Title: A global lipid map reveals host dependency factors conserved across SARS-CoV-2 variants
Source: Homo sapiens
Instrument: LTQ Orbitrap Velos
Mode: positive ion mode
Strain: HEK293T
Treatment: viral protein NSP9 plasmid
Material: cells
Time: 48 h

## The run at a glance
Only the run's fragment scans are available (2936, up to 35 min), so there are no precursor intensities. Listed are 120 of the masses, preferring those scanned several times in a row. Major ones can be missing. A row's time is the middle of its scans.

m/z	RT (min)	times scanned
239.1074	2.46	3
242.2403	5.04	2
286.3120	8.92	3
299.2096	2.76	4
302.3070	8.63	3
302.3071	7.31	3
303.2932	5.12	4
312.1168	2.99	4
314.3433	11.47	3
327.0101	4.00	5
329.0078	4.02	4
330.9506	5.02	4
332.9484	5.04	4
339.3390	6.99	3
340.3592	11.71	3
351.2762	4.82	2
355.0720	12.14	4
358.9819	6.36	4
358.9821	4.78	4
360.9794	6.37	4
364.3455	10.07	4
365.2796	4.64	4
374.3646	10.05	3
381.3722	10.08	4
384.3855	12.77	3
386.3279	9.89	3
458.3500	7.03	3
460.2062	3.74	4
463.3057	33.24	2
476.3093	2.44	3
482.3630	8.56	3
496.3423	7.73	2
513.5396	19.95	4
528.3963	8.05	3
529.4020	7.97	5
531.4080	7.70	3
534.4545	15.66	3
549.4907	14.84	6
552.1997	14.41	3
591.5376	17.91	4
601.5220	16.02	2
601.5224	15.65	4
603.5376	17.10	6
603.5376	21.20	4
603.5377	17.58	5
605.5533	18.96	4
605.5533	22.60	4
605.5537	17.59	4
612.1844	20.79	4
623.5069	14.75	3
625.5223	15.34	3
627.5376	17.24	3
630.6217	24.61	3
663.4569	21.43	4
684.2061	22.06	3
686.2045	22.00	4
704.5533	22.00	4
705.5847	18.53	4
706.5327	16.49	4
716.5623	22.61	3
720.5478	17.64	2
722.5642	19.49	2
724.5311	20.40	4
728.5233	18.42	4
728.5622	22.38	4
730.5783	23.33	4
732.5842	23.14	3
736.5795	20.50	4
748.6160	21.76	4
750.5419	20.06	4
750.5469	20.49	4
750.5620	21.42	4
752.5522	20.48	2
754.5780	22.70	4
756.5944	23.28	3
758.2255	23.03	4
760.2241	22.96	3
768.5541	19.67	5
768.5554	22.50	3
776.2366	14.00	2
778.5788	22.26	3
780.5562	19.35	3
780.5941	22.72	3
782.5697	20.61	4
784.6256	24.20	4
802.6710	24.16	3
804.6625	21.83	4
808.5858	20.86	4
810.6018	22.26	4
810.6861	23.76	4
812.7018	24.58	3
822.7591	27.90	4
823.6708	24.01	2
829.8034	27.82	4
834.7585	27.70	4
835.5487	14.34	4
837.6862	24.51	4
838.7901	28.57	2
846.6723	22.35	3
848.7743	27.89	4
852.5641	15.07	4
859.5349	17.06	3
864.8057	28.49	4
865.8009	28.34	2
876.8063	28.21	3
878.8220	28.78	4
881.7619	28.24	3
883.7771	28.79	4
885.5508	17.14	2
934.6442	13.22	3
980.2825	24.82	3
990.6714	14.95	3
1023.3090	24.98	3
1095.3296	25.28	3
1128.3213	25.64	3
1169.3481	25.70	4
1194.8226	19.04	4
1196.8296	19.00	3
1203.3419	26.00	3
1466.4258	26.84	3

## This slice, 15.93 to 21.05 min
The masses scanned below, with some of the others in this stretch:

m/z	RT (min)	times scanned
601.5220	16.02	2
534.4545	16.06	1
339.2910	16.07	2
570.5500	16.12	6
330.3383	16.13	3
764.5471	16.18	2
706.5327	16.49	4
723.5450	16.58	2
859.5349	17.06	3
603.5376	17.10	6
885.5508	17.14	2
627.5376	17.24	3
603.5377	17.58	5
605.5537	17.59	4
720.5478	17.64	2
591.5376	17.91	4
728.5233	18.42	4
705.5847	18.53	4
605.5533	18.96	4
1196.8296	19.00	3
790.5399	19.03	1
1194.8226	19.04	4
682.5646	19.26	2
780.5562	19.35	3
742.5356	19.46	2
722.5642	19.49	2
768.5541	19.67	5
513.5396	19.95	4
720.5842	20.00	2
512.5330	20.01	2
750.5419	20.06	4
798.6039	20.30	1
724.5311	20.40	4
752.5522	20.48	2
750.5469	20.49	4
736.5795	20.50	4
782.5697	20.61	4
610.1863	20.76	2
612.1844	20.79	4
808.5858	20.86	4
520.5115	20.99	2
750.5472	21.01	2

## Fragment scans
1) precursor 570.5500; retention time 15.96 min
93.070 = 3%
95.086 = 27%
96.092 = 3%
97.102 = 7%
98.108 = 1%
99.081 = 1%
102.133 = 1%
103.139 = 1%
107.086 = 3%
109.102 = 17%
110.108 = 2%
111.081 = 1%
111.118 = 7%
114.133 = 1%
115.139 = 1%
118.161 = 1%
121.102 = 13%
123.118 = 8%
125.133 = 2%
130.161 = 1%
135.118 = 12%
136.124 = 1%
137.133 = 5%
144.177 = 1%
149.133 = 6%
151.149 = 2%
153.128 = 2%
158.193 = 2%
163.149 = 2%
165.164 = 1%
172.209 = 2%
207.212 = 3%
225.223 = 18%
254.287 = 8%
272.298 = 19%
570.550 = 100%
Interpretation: Low-mass fragments fit 163.149 C12H19+, 153.128 C10H17O+, 151.149 C11H19+, 149.133 C11H17+, 137.133 C10H17+, 135.118 C10H15+, 125.133 C9H17+, 123.118 C9H15+, 121.102 C9H13+, 111.118 C8H15+, 109.102 C8H13+, 107.086 C8H11+, 97.102 C7H13+, 95.086 C7H11+, 93.070 C7H9+. No formula scored well. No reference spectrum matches.

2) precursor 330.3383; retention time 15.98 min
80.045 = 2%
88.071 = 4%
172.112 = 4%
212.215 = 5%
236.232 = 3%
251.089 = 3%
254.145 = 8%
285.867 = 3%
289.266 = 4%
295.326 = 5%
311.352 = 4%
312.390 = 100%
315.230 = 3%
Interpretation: Tentative composition C20H44NO2+. Some main peaks are unassigned, so the spectrum may be mixed.

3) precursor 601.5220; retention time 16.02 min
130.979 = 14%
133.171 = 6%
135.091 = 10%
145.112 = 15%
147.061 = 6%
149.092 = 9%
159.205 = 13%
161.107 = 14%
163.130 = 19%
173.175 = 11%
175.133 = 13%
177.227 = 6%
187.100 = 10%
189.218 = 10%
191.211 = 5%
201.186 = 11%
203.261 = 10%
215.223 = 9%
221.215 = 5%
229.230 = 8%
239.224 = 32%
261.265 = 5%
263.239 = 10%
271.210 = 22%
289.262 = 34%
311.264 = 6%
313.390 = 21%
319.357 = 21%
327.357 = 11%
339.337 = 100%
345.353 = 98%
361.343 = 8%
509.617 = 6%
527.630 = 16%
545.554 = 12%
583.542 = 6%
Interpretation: Tentative composition C39H69O4+. Some main peaks are unassigned, so the spectrum may be mixed.

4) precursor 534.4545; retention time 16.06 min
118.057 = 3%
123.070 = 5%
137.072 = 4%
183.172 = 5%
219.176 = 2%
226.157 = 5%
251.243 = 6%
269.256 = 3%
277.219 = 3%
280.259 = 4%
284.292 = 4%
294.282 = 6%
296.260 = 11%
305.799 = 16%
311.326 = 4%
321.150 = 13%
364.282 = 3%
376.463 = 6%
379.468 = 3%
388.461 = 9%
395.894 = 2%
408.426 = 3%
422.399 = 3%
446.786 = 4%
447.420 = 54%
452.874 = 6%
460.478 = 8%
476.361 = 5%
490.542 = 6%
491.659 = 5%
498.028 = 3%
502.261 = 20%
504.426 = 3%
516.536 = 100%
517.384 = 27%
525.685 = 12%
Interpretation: Tentative composition C33H60NO4+. Some main peaks are unassigned, so the spectrum may be mixed.

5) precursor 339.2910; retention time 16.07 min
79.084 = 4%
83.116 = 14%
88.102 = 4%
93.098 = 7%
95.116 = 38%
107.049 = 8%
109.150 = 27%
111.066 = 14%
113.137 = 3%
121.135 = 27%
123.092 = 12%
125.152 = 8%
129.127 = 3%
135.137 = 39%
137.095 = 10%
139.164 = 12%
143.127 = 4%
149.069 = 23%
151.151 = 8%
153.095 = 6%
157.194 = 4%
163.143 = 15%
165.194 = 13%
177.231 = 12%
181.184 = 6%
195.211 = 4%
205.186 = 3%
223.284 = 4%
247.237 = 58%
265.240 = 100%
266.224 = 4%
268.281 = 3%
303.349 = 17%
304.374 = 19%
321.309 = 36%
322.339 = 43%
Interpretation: Tentative composition C21H39O3+. This scan alone may not settle the call. Some main peaks are unassigned, so the spectrum may be mixed.

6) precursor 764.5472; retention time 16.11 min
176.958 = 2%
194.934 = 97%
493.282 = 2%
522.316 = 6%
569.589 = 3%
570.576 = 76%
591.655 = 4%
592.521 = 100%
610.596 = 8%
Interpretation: Tentative composition C40H79NO10P+. This scan alone may not settle the call. Confidence 0.71.
Peak formulas, by exact mass:
  m/z 194.934 C3O8P+

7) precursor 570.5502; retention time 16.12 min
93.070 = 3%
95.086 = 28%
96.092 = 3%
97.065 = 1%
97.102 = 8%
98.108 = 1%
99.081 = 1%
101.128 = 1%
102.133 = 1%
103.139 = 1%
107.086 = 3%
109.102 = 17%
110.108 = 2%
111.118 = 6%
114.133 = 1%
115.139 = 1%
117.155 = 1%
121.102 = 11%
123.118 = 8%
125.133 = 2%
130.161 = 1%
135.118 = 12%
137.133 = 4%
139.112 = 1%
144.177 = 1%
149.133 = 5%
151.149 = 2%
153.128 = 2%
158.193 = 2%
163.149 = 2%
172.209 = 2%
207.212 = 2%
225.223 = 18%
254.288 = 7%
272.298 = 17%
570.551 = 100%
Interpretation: Low-mass fragments fit 163.149 C12H19+, 153.128 C10H17O+, 151.149 C11H19+, 149.133 C11H17+, 137.133 C10H17+, 135.118 C10H15+, 125.133 C9H17+, 123.118 C9H15+, 121.102 C9H13+, 111.118 C8H15+, 109.102 C8H13+, 107.086 C8H11+, 97.102 C7H13+, 95.086 C7H11+, 93.070 C7H9+. No formula scored well. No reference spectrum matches.

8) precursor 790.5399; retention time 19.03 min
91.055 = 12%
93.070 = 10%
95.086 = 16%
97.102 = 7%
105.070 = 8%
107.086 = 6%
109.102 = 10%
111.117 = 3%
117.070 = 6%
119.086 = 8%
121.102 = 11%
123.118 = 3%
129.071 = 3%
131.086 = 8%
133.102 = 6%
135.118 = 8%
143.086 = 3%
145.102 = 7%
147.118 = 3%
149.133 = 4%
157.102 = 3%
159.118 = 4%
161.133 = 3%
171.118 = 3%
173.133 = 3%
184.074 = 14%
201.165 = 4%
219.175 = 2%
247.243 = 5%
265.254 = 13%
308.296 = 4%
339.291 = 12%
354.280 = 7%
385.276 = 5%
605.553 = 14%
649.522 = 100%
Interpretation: Tentative composition C45H77NO8P+. This scan alone may not settle the call. Confidence 0.52.
Peak formulas, by exact mass:
  m/z 649.522 C43H69O4+
  m/z 605.553 C39H73O4+
  m/z 385.276 C25H37O3+
  m/z 354.280 C24H36NO+
  m/z 339.291 C21H39O3+
  m/z 308.296 C20H38NO+
  m/z 265.254 C18H33O+
  m/z 247.243 C18H31+
  m/z 201.165 C15H21+
  m/z 184.074 C5H15NO4P+
  m/z 159.118 C12H15+
  m/z 145.102 C11H13+
  m/z 135.118 C10H15+
  m/z 133.102 C10H13+
  m/z 131.086 C10H11+
  m/z 121.102 C9H13+
  m/z 119.086 C9H11+
  m/z 117.070 C9H9+
  m/z 109.102 C8H13+
  m/z 107.086 C8H11+
  m/z 105.070 C8H9+
  m/z 97.102 C7H13+
  m/z 95.086 C7H11+
  m/z 93.070 C7H9+
  m/z 91.055 C7H7+

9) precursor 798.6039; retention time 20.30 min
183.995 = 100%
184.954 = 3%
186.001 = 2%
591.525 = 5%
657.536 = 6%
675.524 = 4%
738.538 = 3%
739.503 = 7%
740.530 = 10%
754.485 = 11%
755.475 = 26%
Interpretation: Tentative composition C45H85NO8P+.

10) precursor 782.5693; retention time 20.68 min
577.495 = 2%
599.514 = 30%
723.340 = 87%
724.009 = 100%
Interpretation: The ion is C42H82NNaO8P+. This scan alone may not settle the call. Some main peaks are unassigned, so the spectrum may be mixed.

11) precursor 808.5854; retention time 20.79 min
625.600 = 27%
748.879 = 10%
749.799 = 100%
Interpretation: The ion is C44H84NNaO8P+. This scan alone may not settle the call. Some main peaks are unassigned, so the spectrum may be mixed.

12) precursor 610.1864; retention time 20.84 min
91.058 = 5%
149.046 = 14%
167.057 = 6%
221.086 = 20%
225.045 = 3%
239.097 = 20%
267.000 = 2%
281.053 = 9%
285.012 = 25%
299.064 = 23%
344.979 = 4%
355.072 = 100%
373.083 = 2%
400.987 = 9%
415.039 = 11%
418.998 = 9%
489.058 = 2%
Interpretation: Likely siloxane background ion. Confidence 0.95.

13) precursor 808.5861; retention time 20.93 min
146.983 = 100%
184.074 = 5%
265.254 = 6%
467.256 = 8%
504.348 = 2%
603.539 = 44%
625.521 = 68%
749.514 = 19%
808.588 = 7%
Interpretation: Tentative composition C44H84NNaO8P+. This scan alone may not settle the call. Confidence 0.75.
Peak formulas, by exact mass:
  m/z 808.588 precursor
  m/z 749.514 C41H75NaO8P+ (C3H9N lost)
  m/z 603.539 C39H71O4+
  m/z 467.256 C23H41NaO6P+
  m/z 265.254 C18H33O+
  m/z 146.983 C2H5NaO4P+

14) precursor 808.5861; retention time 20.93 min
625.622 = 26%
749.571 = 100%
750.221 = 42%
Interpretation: Tentative composition C44H84NNaO8P+. This scan alone may not settle the call.

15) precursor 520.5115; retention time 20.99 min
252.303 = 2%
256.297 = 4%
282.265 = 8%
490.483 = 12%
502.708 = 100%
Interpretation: Tentative composition C34H66NO2+. Some main peaks are unassigned, so the spectrum may be mixed.

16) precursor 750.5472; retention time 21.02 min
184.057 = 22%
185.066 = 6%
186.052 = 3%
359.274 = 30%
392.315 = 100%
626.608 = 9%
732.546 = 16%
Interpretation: Tentative composition C43H77NO7P+. This scan alone may not settle the call.

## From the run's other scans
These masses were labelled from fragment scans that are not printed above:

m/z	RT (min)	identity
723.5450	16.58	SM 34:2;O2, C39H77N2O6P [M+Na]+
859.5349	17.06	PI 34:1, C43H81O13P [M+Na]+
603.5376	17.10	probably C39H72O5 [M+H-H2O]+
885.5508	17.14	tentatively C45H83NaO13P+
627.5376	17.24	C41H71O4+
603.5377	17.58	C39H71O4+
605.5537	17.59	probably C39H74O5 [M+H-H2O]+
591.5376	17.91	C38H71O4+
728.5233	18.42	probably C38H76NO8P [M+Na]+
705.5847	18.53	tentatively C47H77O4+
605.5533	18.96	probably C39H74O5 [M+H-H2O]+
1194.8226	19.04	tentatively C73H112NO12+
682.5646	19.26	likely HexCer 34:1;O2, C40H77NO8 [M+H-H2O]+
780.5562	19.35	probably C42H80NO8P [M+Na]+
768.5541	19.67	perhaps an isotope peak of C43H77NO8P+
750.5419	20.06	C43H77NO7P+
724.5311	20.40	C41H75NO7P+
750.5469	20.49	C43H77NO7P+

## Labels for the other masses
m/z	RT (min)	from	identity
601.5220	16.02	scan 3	tentatively C39H69O4+ (the spectrum may be mixed)
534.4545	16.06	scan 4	tentatively C33H60NO4+ (the spectrum may be mixed)
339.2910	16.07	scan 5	tentatively C21H39O3+ (the spectrum may be mixed)
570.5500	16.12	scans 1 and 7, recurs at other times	unassigned (perhaps background, or a peak's tail)
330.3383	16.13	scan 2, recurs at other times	tentatively C20H44NO2+ (the spectrum may be mixed) (perhaps background, or a peak's tail)
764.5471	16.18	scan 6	tentatively C40H79NO10P+
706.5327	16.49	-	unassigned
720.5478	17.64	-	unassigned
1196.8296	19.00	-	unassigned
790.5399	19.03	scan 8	tentatively C45H77NO8P+
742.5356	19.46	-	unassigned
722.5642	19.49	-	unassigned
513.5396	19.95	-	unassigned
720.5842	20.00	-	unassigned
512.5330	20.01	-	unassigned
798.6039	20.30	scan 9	tentatively C45H85NO8P+
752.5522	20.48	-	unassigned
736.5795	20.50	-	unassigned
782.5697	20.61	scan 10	probably C42H82NNaO8P+ (the spectrum may be mixed)
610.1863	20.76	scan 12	probably a siloxane background ion
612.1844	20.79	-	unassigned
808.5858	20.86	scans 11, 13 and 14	probably C44H84NNaO8P+ (the spectrum may be mixed)
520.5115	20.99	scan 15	tentatively C34H66NO2+ (the spectrum may be mixed)
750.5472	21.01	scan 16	tentatively C43H77NO7P+